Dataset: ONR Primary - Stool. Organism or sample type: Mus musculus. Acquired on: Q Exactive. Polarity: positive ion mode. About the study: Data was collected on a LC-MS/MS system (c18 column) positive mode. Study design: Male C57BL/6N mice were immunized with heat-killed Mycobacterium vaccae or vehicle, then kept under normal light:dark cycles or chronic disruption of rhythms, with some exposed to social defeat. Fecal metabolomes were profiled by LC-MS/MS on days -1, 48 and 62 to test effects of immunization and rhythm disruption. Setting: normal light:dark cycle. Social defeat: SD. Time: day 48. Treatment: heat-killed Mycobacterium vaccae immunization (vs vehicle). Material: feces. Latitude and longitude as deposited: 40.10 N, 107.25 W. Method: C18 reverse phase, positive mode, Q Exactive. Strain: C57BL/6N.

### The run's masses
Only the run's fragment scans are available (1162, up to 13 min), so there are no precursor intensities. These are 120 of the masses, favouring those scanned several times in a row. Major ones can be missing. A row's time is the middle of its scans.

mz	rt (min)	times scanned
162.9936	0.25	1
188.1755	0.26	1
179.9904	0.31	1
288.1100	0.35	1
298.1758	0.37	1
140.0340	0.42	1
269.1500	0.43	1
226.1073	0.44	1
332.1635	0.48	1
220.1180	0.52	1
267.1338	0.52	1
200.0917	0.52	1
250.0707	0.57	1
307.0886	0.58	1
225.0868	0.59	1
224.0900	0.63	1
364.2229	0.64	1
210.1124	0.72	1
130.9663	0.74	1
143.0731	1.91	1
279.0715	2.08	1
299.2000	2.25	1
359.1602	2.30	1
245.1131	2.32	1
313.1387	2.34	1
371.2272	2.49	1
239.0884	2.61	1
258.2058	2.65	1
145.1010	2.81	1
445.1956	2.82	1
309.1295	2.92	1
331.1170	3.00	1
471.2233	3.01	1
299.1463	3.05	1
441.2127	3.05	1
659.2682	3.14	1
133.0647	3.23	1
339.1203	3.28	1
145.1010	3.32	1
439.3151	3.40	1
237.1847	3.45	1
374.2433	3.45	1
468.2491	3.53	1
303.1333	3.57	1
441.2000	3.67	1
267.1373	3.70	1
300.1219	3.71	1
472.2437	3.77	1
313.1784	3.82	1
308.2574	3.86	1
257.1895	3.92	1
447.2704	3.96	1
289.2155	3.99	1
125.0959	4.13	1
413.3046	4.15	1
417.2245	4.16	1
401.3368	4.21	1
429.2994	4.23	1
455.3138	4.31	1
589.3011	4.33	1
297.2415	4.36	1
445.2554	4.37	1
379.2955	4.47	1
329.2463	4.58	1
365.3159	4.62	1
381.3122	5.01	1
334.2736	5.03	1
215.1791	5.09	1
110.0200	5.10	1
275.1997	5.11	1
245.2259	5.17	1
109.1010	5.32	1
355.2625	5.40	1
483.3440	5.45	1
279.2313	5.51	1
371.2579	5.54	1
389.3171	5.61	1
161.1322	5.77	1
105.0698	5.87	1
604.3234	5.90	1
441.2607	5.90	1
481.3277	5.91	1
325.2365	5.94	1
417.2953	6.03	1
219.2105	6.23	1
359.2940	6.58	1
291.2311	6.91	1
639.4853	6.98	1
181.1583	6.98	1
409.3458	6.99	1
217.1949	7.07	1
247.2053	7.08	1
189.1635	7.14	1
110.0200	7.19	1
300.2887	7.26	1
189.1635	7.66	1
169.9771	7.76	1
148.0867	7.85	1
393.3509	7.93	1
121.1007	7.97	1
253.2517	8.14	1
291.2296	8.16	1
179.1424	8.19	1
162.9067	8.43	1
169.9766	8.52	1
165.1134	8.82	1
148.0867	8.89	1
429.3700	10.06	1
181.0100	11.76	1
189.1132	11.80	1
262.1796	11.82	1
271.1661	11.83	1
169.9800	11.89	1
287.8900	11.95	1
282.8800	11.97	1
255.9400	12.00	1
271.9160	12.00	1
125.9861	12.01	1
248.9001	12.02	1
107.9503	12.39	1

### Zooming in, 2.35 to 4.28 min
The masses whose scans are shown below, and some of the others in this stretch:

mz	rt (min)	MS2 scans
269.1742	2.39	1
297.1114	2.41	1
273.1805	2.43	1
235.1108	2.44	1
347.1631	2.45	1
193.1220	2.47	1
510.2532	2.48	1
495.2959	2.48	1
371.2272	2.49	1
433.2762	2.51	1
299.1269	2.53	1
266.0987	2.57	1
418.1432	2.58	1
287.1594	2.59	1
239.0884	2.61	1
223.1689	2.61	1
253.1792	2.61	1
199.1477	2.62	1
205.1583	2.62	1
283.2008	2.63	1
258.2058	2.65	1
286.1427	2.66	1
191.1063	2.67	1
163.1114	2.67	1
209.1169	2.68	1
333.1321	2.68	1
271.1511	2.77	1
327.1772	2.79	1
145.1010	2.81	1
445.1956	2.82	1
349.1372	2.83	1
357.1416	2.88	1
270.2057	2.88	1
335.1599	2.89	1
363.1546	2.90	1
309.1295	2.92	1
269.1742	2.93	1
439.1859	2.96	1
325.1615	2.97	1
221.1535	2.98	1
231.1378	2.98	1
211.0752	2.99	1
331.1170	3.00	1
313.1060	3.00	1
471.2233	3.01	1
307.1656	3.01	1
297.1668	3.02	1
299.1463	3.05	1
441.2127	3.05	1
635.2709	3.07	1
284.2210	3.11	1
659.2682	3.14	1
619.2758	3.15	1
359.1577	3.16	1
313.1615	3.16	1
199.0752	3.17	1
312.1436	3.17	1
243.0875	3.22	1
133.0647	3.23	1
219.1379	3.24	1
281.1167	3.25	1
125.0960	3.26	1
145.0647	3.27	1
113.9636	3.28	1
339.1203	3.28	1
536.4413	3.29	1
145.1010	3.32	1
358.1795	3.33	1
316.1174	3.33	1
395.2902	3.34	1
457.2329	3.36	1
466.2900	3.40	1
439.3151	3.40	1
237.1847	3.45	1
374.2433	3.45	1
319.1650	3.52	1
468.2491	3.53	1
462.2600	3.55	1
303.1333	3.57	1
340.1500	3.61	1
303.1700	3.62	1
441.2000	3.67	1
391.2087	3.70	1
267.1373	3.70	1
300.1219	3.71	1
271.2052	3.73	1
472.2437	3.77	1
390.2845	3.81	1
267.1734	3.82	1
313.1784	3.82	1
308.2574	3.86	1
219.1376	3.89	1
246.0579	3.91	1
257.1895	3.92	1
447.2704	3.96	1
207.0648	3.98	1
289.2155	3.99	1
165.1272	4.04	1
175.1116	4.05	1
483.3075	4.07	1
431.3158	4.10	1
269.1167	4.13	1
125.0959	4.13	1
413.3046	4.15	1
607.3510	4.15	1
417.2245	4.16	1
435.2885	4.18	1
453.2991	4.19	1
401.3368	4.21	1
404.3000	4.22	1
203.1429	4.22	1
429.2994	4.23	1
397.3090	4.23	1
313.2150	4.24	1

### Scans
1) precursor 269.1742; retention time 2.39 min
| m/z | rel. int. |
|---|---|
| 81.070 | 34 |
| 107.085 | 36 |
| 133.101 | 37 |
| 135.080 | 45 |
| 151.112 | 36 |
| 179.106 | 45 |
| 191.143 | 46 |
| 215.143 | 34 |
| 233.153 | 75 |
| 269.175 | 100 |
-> C15H25O4+; most likely C15H24O4 as [M+H]+. No structure assigned.
Peak formulas, by exact mass:
- 269.175 C15H25O4+ precursor
- 233.153 C15H21O2+ loss of 2 H2O
- 215.143 C15H19O+ loss of 3 H2O
- 191.143 C13H19O+ loss of C2H6O3
- 179.106 C11H15O2+ loss of C4H10O2
- 151.112 C10H15O+
- 135.080 C9H11O+
- 133.101 C10H13+
- 107.085 C8H11+
- 81.070 C6H9+
Possible structures for C15H24O4 [M+H]+ (probability):
- Deoxydihydro-artemisinin, CC1CCC2C(C)C(O)OC3OC4(C)CCC1C32O4, p=0.10
- CC1CCC2C(C)COC3OC4(C)CCC1C32OO4, p=0.03
- something else, p=0.87

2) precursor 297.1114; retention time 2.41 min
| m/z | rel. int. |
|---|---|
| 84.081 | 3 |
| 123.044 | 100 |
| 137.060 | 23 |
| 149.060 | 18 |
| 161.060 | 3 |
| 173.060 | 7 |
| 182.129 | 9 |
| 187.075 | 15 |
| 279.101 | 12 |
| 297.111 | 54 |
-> The ion is C18H17O4+.
Peak formulas, by exact mass:
- 297.111 C18H17O4+ precursor
- 279.101 C18H15O3+ loss of H2O
- 187.075 C12H11O2+
- 173.060 C11H9O2+
- 149.060 C9H9O2+
- 137.060 C8H9O2+
- 123.044 C7H7O2+

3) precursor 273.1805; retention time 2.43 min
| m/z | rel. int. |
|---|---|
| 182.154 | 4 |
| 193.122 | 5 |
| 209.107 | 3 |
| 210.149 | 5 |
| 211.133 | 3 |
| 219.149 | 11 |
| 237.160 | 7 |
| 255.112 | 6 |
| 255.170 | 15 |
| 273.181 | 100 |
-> C13H25N2O4+; most likely C13H24N2O4 as [M+H]+. No structure assigned.
Peak formulas, by exact mass:
- 273.181 C13H25N2O4+ precursor
- 255.170 C13H23N2O3+ loss of H2O
- 237.160 C13H21N2O2+ loss of 2 H2O
- 219.149 C13H19N2O+ loss of 3 H2O
- 211.133 C12H19O3+ loss of CH6N2O
- 210.149 C12H20NO2+ loss of CH5NO2
- 193.122 C12H17O2+
- 182.154 C11H20NO+ loss of C2H5NO3

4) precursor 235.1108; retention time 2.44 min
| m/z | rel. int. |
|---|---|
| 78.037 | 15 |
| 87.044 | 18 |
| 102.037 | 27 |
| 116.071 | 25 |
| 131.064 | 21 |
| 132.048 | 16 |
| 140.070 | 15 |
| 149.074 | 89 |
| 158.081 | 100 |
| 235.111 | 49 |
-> C9H19N2O3S+; most likely C9H18N2O3S as [M+H]+. No structure assigned.
Peak formulas, by exact mass:
- 235.111 C9H19N2O3S+ precursor
- 158.081 C7H12NO3+ loss of C2H7NS
- 149.074 C5H13N2OS+ loss of C4H6O2
- 140.070 C7H10NO2+
- 132.048 C5H10NOS+
- 131.064 C5H11N2S+
- 116.071 C5H10NO2+
- 102.037 C4H8NS+
- 87.044 C4H7O2+
- 78.037 C2H8NS+
Possible structures for C9H18N2O3S [M+H]+ (probability):
- CC(O)CC(=O)NCCC(=O)NCCS (in silico), p=0.13
- something else, p=0.87

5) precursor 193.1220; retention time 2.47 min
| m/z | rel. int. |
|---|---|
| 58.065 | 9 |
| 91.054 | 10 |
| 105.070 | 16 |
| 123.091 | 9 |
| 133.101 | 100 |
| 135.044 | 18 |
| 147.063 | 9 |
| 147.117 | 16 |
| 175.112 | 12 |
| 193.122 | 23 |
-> The ion is C12H17O2+.
Peak formulas, by exact mass:
- 193.122 C12H17O2+ precursor
- 175.112 C12H15O+ loss of H2O
- 147.117 C11H15+ loss of CH2O2
- 135.044 C8H7O2+ loss of C4H10
- 133.101 C10H13+ loss of C2H4O2
- 105.070 C8H9+ loss of C4H8O2
- 91.054 C7H7+

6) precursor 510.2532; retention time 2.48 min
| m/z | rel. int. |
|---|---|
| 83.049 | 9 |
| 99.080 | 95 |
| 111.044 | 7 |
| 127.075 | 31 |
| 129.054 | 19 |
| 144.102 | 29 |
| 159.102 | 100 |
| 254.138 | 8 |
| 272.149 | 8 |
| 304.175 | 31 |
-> Tentative composition C21H37N5NaO8+. Another ion of the same compound would help confirm this.
Peak formulas, by exact mass:
- 159.102 C8H15O3+
- 144.102 C7H14NO2+
- 129.054 C6H9O3+
- 127.075 C7H11O2+
- 111.044 C6H7O2+
- 99.080 C6H11O+
- 83.049 C5H7O+

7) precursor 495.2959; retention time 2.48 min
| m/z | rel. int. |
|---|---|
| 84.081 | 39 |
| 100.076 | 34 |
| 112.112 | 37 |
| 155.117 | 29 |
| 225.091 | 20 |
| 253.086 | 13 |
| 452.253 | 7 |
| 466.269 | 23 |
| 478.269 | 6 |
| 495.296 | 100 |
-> C28H39N4O4+; most likely C28H38N4O4 as [M+H]+. No structure assigned.
Peak formulas, by exact mass:
- 495.296 C28H39N4O4+ precursor
- 478.269 C28H36N3O4+ loss of NH3
- 466.269 C27H36N3O4+ loss of CH3N
- 452.253 C26H34N3O4+ loss of C2H5N
- 253.086 C16H13O3+
- 225.091 C15H13O2+
- 155.117 C8H15N2O+
- 112.112 C7H14N+
- 100.076 C5H10NO+
- 84.081 C5H10N+
Possible structures for C28H38N4O4 [M+H]+ (probability):
- O=C1CC2NCCCNCCCCN(CCCN1)C(=O)CCc1ccc(O)c(c1)Oc1ccc2cc1 (in silico), p=0.13
- O=C1CC(c2ccc(O)cc2)NCCCNCCCCN(C(=O)C=Cc2ccc(O)cc2)CCCN1, p=0.03
- something else, p=0.84

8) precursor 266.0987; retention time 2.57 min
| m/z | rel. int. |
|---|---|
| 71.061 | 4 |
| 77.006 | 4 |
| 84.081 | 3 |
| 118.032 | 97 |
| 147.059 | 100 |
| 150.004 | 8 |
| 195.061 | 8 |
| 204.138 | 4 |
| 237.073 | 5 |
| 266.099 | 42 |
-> C9H20N3O2S2+; most likely C9H19N3O2S2 as [M+H]+. No structure assigned.
Peak formulas, by exact mass:
- 266.099 C9H20N3O2S2+ precursor
- 237.073 C8H17N2O2S2+ loss of CH3N
- 195.061 C6H15N2OS2+ loss of C3H5NO
- 150.004 C4H8NOS2+
- 147.059 C5H11N2OS+
- 118.032 C4H8NOS+
- 77.006 C2H5OS+
Possible structures for C9H19N3O2S2 [M+H]+ (probability):
- CC(=O)NCCSSCCNC(=O)CCN (in silico), p=0.21
- something else, p=0.79

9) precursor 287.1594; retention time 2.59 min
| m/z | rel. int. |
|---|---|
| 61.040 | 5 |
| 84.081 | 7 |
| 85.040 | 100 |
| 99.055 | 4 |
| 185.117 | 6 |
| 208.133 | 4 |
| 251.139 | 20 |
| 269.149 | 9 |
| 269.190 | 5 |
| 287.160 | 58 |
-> C13H23N2O5+; most likely C13H22N2O5 as [M+H]+. No structure assigned.
Peak formulas, by exact mass:
- 287.160 C13H23N2O5+ precursor
- 269.149 C13H21N2O4+ loss of H2O
- 251.139 C13H19N2O3+ loss of 2 H2O
- 208.133 C12H18NO2+ loss of CH5NO3
- 185.117 C10H17O3+
- 99.055 C4H7N2O+
- 85.040 C3H5N2O+
- 84.081 C5H10N+
Possible structures for C13H22N2O5 [M+H]+ (probability):
- O=C(O)CCCCCCCC(C(=O)O)C1CNC(=O)N1 (in silico), p=0.13
- something else, p=0.87

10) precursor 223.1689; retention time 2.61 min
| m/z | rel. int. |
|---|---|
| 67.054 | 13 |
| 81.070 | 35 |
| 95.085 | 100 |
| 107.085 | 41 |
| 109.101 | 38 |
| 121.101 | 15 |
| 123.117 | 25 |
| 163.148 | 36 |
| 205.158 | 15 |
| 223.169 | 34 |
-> The ion is C14H23O2+.
Peak formulas, by exact mass:
- 223.169 C14H23O2+ precursor
- 205.158 C14H21O+ loss of H2O
- 163.148 C12H19+ loss of C2H4O2
- 123.117 C9H15+
- 121.101 C9H13+
- 109.101 C8H13+
- 107.085 C8H11+
- 95.085 C7H11+
- 81.070 C6H9+
- 67.054 C5H7+

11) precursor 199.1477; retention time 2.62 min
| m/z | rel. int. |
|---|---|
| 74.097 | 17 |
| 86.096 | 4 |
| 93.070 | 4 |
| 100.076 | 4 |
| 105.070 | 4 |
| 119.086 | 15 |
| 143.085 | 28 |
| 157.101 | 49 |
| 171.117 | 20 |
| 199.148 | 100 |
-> The ion is C15H19+.
Peak formulas, by exact mass:
- 199.148 C15H19+ precursor
- 171.117 C13H15+ loss of C2H4
- 157.101 C12H13+ loss of C3H6
- 143.085 C11H11+ loss of C4H8
- 119.086 C9H11+ loss of C6H8
- 105.070 C8H9+ loss of C7H10
- 93.070 C7H9+

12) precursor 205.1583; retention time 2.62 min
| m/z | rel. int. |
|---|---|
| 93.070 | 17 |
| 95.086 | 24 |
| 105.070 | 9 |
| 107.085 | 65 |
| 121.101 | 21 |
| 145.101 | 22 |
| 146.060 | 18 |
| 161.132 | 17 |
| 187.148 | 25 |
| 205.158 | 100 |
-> The ion is C14H21O+.
Peak formulas, by exact mass:
- 205.158 C14H21O+ precursor
- 187.148 C14H19+ loss of H2O
- 161.132 C12H17+ loss of C2H4O
- 145.101 C11H13+ loss of C3H8O
- 121.101 C9H13+ loss of C5H8O
- 107.085 C8H11+ loss of C6H10O
- 105.070 C8H9+
- 95.086 C7H11+
- 93.070 C7H9+

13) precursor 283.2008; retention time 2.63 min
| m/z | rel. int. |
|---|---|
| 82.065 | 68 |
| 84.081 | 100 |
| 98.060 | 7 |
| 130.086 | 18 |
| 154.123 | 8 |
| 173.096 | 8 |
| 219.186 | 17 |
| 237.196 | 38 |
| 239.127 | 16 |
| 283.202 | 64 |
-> The ion is C15H27N2O3+.
Peak formulas, by exact mass:
- 283.202 C15H27N2O3+ precursor
- 237.196 C14H25N2O+ loss of CH2O2
- 219.186 C14H23N2+ loss of CH2O2 + H2O
- 173.096 C12H13O+
- 154.123 C9H16NO+
- 130.086 C6H12NO2+
- 98.060 C5H8NO+
- 84.081 C5H10N+
- 82.065 C5H8N+

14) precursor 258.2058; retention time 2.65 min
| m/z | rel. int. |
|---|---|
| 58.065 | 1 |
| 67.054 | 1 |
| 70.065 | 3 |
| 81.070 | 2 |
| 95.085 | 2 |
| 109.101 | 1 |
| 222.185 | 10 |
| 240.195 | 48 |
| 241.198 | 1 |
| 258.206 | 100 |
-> C14H28NO3+; most likely C14H27NO3 as [M+H]+. No structure assigned.
Peak formulas, by exact mass:
- 258.206 C14H28NO3+ precursor
- 240.195 C14H26NO2+ loss of H2O
- 222.185 C14H24NO+ loss of 2 H2O
- 95.085 C7H11+
- 70.065 C4H8N+
Possible structures for C14H27NO3 [M+H]+ (probability):
- CC1NC(CCCCCCCC(=O)O)CCC1O, p=0.21
- something else, p=0.79

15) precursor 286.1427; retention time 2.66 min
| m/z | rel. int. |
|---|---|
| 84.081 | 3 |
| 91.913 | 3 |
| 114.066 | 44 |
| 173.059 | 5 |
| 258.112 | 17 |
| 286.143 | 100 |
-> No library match. No formula scored well. Mass differences fit C2H4 to 258.112. Small ions: 114.066 C4H8N3O+, 84.081 C5H10N+.

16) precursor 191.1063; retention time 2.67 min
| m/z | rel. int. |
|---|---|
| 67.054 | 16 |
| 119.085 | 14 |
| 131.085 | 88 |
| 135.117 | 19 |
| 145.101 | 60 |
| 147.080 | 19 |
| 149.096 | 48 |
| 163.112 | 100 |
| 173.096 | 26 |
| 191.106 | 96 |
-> The ion is C12H15O2+.
Peak formulas, by exact mass:
- 191.106 C12H15O2+ precursor
- 173.096 C12H13O+ loss of H2O
- 163.112 C11H15O+ loss of CO
- 149.096 C10H13O+ loss of C2H2O
- 147.080 C10H11O+ loss of C2H4O
- 145.101 C11H13+ loss of CH2O2
- 135.117 C10H15+ loss of C2O2
- 131.085 C10H11+ loss of C2H4O2
- 119.085 C9H11+ loss of C3H4O2
- 67.054 C5H7+

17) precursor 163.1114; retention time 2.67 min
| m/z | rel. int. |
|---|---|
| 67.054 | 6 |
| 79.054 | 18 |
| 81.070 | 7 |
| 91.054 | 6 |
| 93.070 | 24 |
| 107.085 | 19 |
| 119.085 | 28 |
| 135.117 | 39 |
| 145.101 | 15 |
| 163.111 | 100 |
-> The ion is C11H15O+.
Peak formulas, by exact mass:
- 163.111 C11H15O+ precursor
- 145.101 C11H13+ loss of H2O
- 135.117 C10H15+ loss of CO
- 119.085 C9H11+ loss of C2H4O
- 107.085 C8H11+ loss of C3H4O
- 93.070 C7H9+ loss of C4H6O
- 91.054 C7H7+ loss of C4H8O
- 81.070 C6H9+ loss of C5H6O
- 79.054 C6H7+ loss of C5H8O
- 67.054 C5H7+ loss of C6H8O

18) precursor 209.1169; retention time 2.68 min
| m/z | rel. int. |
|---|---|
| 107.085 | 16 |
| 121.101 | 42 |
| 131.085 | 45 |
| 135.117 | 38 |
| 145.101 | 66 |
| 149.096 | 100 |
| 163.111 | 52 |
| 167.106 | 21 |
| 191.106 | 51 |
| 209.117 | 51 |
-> Tentatively 12-hydroxyjasmonic acid, O=C(O)CC1CCC(=O)C1CC=CCCO or a related isomer (C12H18O4, [M+H-H2O]+).
Peak formulas, by exact mass:
- 209.117 C12H17O3+ precursor
- 191.106 C12H15O2+ loss of H2O
- 167.106 C10H15O2+ loss of C2H2O
- 163.111 C11H15O+ loss of CH2O2
- 149.096 C10H13O+ loss of C2H4O2
- 145.101 C11H13+ loss of CH2O2 + H2O
- 135.117 C10H15+ loss of C2H2O3
- 131.085 C10H11+ loss of C2H6O3
- 121.101 C9H13+ loss of C3H4O3
- 107.085 C8H11+
Possible structures for C12H18O4 [M+H-H2O]+ (probability):
- 12-hydroxyjasmonic acid, O=C(O)CC1CCC(=O)C1CC=CCCO, p=0.22
- 4'-hydroxyjasmonic acid, CC(O)C=CCC1C(=O)CCC1CC(=O)O, p=0.06
- something else, p=0.72

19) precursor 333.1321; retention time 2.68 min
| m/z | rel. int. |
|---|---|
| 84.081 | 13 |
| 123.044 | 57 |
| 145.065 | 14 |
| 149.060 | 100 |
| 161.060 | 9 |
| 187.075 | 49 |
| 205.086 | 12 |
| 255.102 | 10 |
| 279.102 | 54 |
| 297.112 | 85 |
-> Formula only (level 4): C18H20O6, [M+H]+.
Peak formulas, by exact mass:
- 297.112 C18H17O4+ loss of 2 H2O
- 279.102 C18H15O3+ loss of 3 H2O
- 255.102 C16H15O3+ loss of C2H6O3
- 205.086 C12H13O3+
- 187.075 C12H11O2+
- 161.060 C10H9O2+
- 149.060 C9H9O2+
- 145.065 C10H9O+
- 123.044 C7H7O2+

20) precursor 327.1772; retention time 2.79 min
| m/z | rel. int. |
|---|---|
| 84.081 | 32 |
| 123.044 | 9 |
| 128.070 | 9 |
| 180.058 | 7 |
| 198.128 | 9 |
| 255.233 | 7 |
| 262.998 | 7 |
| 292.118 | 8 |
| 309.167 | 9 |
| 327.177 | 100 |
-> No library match. No formula scored well. Mass differences fit H2O to 309.167. Small ions: 123.044 C7H7O2+, 84.081 C5H10N+. Commonly read as 84.081 (lysine or pipecolate immonium), though other structures fit.

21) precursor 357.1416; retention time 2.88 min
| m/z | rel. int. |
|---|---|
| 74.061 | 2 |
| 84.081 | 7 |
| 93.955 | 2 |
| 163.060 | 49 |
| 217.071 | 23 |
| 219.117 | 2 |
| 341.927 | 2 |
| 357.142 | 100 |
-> The ion is C17H22N2NaO5+. Another ion of the same compound would help confirm this.
Peak formulas, by exact mass:
- 357.142 C17H22N2NaO5+ precursor
- 217.071 C10H12NNaO3+•
- 163.060 C6H11O5+
- 84.081 C5H10N+
- 74.061 C3H8NO+

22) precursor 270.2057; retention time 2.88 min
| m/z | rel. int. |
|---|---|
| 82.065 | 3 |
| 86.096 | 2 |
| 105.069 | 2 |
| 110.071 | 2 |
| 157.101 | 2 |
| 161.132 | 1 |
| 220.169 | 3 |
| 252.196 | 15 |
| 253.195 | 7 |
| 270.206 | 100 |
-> The ion is C15H28NO3+.
Peak formulas, by exact mass:
- 270.206 C15H28NO3+ precursor
- 252.196 C15H26NO2+ loss of H2O
- 220.169 C14H22NO+
- 161.132 C12H17+
- 157.101 C12H13+
- 105.069 C8H9+
- 86.096 C5H12N+
- 82.065 C5H8N+

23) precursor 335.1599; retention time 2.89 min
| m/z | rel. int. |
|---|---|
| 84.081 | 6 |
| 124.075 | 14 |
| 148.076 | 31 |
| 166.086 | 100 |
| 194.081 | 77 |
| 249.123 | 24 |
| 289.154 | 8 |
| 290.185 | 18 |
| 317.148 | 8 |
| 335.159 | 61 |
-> The ion is C17H23N2O5+.
Peak formulas, by exact mass:
- 335.159 C17H23N2O5+ precursor
- 317.148 C17H21N2O4+ loss of H2O
- 289.154 C16H21N2O3+ loss of CH2O2
- 249.123 C13H17N2O3+ loss of C4H6O2
- 194.081 C10H12NO3+
- 166.086 C9H12NO2+
- 148.076 C9H10NO+
- 124.075 C7H10NO+
- 84.081 C5H10N+

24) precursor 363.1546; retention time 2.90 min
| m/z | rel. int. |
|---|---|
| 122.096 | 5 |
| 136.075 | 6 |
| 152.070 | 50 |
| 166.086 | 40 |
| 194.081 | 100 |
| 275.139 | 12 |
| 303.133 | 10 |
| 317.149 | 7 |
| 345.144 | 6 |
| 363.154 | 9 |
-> Tentative composition C18H23N2O6+.
Peak formulas, by exact mass:
- 363.154 C18H23N2O6+ precursor
- 345.144 C18H21N2O5+ loss of H2O
- 317.149 C17H21N2O4+ loss of CH2O2
- 303.133 C16H19N2O4+ loss of C2H4O2
- 275.139 C15H19N2O3+ loss of C3H4O3
- 194.081 C10H12NO3+
- 166.086 C9H12NO2+
- 152.070 C8H10NO2+
- 136.075 C8H10NO+
- 122.096 C8H12N+

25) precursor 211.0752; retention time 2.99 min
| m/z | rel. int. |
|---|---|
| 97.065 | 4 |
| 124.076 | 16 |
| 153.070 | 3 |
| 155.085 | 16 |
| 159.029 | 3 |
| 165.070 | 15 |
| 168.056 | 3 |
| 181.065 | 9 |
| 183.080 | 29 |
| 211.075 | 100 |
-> The ion is C14H11O2+.
Peak formulas, by exact mass:
- 211.075 C14H11O2+ precursor
- 183.080 C13H11O+ loss of CO
- 181.065 C13H9O+ loss of CH2O
- 168.056 C12H8O+•
- 165.070 C13H9+ loss of CH2O2
- 155.085 C12H11+ loss of C2O2
- 153.070 C12H9+ loss of C2H2O2
Possible structures for C14H12O3 [M+H-H2O]+ (probability):
- Resveratrol, Oc1ccc(C=Cc2cc(O)cc(O)c2)cc1, p=0.19
- something else, p=0.81

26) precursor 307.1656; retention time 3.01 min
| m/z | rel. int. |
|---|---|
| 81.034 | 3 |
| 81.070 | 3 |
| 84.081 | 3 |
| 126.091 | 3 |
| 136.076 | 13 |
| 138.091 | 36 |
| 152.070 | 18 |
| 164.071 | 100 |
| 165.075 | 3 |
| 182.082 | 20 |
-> The ion is C16H23N2O4+.
Peak formulas, by exact mass:
- 182.082 C9H12NO3+
- 164.071 C9H10NO2+
- 152.070 C8H10NO2+
- 138.091 C8H12NO+
- 136.076 C8H10NO+

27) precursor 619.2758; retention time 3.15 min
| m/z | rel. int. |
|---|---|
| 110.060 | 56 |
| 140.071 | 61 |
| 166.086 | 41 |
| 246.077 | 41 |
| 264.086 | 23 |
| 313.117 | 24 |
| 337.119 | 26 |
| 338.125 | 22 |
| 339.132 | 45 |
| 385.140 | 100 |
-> C33H39N4O8+; most likely C33H38N4O8 as [M+H]+. No structure assigned. Class: Tetrapyrroles and derivatives.
Peak formulas, by exact mass:
- 385.140 C20H21N2O6+
- 339.132 C16H21NO7+•
- 338.125 C19H18N2O4+•
- 337.119 C19H17N2O4+
- 313.117 C17H17N2O4+
- 264.086 C13H14NO5+
- 246.077 C13H12NO4+
- 166.086 C9H12NO2+
- 140.071 C7H10NO2+
- 110.060 C6H8NO+

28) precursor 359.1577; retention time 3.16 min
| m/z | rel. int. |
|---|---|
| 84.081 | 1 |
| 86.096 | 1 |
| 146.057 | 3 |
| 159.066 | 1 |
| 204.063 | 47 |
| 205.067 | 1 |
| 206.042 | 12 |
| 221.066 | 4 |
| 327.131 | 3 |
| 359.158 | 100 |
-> Tentative composition C17H24N2NaO5+.
Peak formulas, by exact mass:
- 359.158 C17H24N2NaO5+ precursor
- 327.131 C16H20N2NaO4+ loss of CH4O
- 206.042 C8H9NNaO4+
- 204.063 C9H11NNaO3+
- 146.057 C7H9NNaO+

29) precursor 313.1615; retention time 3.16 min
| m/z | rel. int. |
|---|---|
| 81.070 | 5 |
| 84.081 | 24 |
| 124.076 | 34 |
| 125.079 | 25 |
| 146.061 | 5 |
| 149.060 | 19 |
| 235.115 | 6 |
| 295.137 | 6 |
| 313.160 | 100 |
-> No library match. No formula scored well. Mass differences fit C6H6 to 235.115. Small ions: 124.076 C7H10NO+, 84.081 C5H10N+, 81.070 C6H9+. Commonly read as 84.081 (lysine or pipecolate immonium), though other structures fit.

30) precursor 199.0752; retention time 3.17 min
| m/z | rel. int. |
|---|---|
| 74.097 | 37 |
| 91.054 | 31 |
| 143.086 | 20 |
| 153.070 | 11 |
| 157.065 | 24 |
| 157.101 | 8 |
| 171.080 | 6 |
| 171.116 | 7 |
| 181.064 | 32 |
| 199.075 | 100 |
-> Tentative composition C13H11O2+.
Peak formulas, by exact mass:
- 199.075 C13H11O2+ precursor
- 181.064 C13H9O+ loss of H2O
- 171.080 C12H11O+ loss of CO
- 157.065 C11H9O+ loss of C2H2O
- 153.070 C12H9+ loss of CH2O2
- 143.086 C11H11+ loss of C2O2
- 91.054 C7H7+
Possible structures for C13H10O2 [M+H]+ (probability):
- 2-benzylcyclohexa-2,5-diene-1,4-dione, O=C1C=CC(=O)C(Cc2ccccc2)=C1, p=0.09
- Xanthydrol, OC1c2ccccc2Oc2ccccc21, p=0.08
- O=C1C=CC(=O)C2=C1C1C=CC2C12CC2, p=0.04
- something else, p=0.79

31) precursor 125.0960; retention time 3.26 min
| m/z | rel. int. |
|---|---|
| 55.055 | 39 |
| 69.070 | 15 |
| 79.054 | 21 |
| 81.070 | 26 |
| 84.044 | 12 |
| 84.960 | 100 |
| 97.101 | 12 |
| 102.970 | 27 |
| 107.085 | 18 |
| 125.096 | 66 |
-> C8H13O+; most likely C8H12O as [M+H]+. No structure assigned.

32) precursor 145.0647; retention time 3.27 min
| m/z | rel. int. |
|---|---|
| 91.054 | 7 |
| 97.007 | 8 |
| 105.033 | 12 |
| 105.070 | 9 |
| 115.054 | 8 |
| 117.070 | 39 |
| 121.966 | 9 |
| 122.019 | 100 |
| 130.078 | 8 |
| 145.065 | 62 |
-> The ion is C10H9O+.

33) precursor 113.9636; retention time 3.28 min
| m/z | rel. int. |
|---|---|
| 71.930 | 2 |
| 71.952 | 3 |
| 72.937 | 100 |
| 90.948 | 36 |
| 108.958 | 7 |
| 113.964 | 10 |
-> Reads as iron adduct ion (FeC2H4NO+).

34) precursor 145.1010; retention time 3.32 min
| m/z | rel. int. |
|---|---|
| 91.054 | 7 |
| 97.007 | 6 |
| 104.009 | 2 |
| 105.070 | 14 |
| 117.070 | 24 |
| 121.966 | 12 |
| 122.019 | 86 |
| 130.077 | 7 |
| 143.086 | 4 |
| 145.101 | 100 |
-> The ion is C11H13+.

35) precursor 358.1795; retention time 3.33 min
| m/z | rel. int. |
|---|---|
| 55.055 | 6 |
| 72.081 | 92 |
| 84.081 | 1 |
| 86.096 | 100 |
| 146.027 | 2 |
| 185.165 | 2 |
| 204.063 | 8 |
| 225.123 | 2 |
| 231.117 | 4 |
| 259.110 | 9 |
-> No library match. Candidate ion formulas, none certain: C16H28N3O4S+ 0.41. Small ions: 86.096 C5H12N+, 72.081 C4H10N+, 55.055 C4H7+. Commonly read as 86.096 (leucine or isoleucine immonium), though other structures fit.

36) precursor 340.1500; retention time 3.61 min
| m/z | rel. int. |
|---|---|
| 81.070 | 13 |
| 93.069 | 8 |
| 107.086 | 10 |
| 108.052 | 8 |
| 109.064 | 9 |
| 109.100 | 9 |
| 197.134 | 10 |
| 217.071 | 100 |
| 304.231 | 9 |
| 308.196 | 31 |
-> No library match. No formula scored well. Small ions: 109.100 C8H13+, 107.086 C8H11+, 93.069 C7H9+, 81.070 C6H9+.

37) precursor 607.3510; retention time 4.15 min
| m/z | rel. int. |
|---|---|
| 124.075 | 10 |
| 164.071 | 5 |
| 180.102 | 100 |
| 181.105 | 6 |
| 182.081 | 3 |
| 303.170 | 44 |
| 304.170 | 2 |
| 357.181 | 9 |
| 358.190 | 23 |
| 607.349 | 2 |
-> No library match. Candidate ion formulas, none certain: C39H47N2O4+ 0.09.

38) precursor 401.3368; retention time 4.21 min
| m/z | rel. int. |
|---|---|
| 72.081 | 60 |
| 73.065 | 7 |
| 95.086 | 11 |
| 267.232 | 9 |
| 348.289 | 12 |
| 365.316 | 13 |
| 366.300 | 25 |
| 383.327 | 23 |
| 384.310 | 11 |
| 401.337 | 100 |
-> C22H45N2O4+; most likely C22H44N2O4 as [M+H]+. No structure assigned.
Peak formulas, by exact mass:
- 401.337 C22H45N2O4+ precursor
- 384.310 C22H42NO4+ loss of NH3
- 383.327 C22H43N2O3+ loss of H2O
- 366.300 C22H40NO3+ loss of H2O + NH3
- 365.316 C22H41N2O2+ loss of 2 H2O
- 348.289 C22H38NO2+ loss of 2 H2O + NH3
- 267.232 C17H31O2+
- 95.086 C7H11+
- 73.065 C4H9O+
- 72.081 C4H10N+

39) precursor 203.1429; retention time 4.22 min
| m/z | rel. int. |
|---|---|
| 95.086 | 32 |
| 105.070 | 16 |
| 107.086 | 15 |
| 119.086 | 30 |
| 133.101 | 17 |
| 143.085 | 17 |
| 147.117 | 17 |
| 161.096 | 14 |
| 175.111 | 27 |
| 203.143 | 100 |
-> The ion is C14H19O+.
Peak formulas, by exact mass:
- 203.143 C14H19O+ precursor
- 175.111 C12H15O+ loss of C2H4
- 161.096 C11H13O+ loss of C3H6
- 147.117 C11H15+ loss of C3H4O
- 143.085 C11H11+ loss of C3H8O
- 133.101 C10H13+ loss of C4H6O
- 119.086 C9H11+ loss of C5H8O
- 107.086 C8H11+ loss of C6H8O
- 105.070 C8H9+ loss of C6H10O
- 95.086 C7H11+

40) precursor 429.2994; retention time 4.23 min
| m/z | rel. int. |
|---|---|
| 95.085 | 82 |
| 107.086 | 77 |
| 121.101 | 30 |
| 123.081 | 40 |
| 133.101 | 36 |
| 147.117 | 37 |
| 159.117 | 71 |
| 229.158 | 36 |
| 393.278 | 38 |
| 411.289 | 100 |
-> The ion is C27H41O4+.
Peak formulas, by exact mass:
- 411.289 C27H39O3+ loss of H2O
- 393.278 C27H37O2+ loss of 2 H2O
- 229.158 C16H21O+
- 159.117 C12H15+
- 147.117 C11H15+
- 133.101 C10H13+
- 123.081 C8H11O+
- 121.101 C9H13+
- 107.086 C8H11+
- 95.085 C7H11+

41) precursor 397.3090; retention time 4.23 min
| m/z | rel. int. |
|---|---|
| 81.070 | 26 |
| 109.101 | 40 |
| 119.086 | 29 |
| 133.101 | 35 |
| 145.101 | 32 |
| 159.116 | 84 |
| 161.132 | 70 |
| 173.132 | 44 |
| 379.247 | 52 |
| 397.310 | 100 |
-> The ion is C27H41O2+.
Peak formulas, by exact mass:
- 397.310 C27H41O2+ precursor
- 173.132 C13H17+
- 161.132 C12H17+
- 159.116 C12H15+
- 145.101 C11H13+
- 133.101 C10H13+
- 119.086 C9H11+
- 109.101 C8H13+
- 81.070 C6H9+

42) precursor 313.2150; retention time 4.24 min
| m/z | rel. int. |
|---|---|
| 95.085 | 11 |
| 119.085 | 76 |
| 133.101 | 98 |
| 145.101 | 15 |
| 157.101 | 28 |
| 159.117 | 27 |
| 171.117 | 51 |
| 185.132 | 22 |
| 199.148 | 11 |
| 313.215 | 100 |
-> Tentative composition C21H29O2+.
Peak formulas, by exact mass:
- 313.215 C21H29O2+ precursor
- 199.148 C15H19+
- 185.132 C14H17+
- 171.117 C13H15+
- 159.117 C12H15+
- 157.101 C12H13+
- 145.101 C11H13+
- 133.101 C10H13+
- 119.085 C9H11+
- 95.085 C7H11+

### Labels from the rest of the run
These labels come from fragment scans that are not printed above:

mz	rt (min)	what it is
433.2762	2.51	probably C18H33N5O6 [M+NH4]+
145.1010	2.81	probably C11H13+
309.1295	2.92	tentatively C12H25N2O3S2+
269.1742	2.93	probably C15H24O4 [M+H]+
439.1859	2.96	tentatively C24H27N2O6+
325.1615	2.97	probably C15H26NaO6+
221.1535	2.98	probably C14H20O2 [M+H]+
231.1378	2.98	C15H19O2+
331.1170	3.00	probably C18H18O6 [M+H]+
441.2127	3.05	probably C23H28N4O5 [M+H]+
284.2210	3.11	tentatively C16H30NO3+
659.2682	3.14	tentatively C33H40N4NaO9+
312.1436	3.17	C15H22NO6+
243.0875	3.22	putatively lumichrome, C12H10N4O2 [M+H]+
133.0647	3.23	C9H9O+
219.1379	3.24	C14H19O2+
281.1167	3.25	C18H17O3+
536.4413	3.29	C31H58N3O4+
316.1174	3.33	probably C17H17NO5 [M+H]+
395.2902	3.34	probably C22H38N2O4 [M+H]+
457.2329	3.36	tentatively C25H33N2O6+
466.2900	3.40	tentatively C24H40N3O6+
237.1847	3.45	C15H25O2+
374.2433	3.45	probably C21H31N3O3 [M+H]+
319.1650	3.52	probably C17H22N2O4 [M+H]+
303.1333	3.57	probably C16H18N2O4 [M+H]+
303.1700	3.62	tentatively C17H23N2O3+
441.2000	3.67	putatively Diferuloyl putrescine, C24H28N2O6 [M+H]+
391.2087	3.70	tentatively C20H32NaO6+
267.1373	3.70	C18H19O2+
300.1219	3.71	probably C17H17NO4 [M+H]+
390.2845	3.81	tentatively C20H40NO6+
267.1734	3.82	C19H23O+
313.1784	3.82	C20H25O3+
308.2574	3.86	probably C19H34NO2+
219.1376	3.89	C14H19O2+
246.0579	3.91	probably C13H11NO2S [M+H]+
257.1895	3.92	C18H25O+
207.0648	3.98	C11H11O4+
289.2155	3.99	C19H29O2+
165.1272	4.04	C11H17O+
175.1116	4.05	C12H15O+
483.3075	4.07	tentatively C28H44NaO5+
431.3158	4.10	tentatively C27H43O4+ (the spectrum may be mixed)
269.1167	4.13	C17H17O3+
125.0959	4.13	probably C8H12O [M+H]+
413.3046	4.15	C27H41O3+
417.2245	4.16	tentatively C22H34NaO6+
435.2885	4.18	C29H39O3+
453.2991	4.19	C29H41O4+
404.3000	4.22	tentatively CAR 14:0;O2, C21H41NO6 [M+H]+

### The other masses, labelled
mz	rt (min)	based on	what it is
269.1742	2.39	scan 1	probably C15H24O4 [M+H]+
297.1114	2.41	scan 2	C18H17O4+
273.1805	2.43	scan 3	probably C13H24N2O4 [M+H]+
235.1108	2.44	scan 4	probably C9H18N2O3S [M+H]+
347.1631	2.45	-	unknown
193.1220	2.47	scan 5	C12H17O2+
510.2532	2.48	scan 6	tentatively C21H37N5NaO8+
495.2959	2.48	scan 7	probably C28H38N4O4 [M+H]+
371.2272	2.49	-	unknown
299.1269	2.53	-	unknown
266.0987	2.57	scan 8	probably C9H19N3O2S2 [M+H]+
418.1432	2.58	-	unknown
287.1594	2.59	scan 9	probably C13H22N2O5 [M+H]+
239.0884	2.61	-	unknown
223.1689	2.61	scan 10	C14H23O2+
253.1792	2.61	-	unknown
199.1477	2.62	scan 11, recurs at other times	C15H19+ (perhaps background, or a peak's tail)
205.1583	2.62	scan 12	C14H21O+
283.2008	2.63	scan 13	C15H27N2O3+
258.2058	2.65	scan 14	probably C14H27NO3 [M+H]+
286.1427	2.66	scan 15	unknown
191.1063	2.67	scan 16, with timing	probably [M+H-2H2O]+ of the molecule that gives 209.1169 (tentatively 12-hydroxyjasmonic acid or an isomer)
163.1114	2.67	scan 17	C11H15O+
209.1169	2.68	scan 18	tentatively 12-hydroxyjasmonic acid or an isomer, C12H18O4 [M+H-H2O]+
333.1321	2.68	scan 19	probably C18H20O6 [M+H]+
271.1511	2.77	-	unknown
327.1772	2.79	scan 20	unknown
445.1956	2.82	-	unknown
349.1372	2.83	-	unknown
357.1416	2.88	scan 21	probably C17H22N2NaO5+
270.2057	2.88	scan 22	C15H28NO3+
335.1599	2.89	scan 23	C17H23N2O5+
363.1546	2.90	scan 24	tentatively C18H23N2O6+
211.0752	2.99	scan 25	C14H11O2+
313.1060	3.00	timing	probably [M+H-H2O]+ of the molecule that gives 331.1170 (C18H18O6)
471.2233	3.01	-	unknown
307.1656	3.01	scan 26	C16H23N2O4+
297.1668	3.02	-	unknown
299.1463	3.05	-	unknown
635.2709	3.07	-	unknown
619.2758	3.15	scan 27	probably C33H38N4O8 [M+H]+
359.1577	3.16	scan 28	tentatively C17H24N2NaO5+
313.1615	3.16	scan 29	unknown
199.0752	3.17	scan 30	tentatively C13H11O2+
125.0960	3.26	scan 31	probably C8H12O [M+H]+
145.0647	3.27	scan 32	probably C10H9O+
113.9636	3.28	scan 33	probably an iron adduct ion
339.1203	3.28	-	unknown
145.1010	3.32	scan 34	probably C11H13+
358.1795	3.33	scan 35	unknown
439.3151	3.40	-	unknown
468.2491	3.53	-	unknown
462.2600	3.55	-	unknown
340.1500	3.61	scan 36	unknown
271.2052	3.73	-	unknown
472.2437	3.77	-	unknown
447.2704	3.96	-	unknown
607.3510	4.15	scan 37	unknown
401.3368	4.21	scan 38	probably C22H44N2O4 [M+H]+
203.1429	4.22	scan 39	C14H19O+
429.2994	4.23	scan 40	C27H41O4+
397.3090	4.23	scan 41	C27H41O2+
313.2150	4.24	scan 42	tentatively C21H29O2+

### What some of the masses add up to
- At 2.68 min, 2 masses probably come from one molecule, tentatively 12-hydroxyjasmonic acid or an isomer (C12H18O4): 209.1169 [M+H-H2O]+ and 191.1063 [M+H-2H2O]+.
- At 3.00 min, 2 masses probably come from one molecule, C18H18O6: 331.1170 [M+H]+ and 313.1060 [M+H-H2O]+.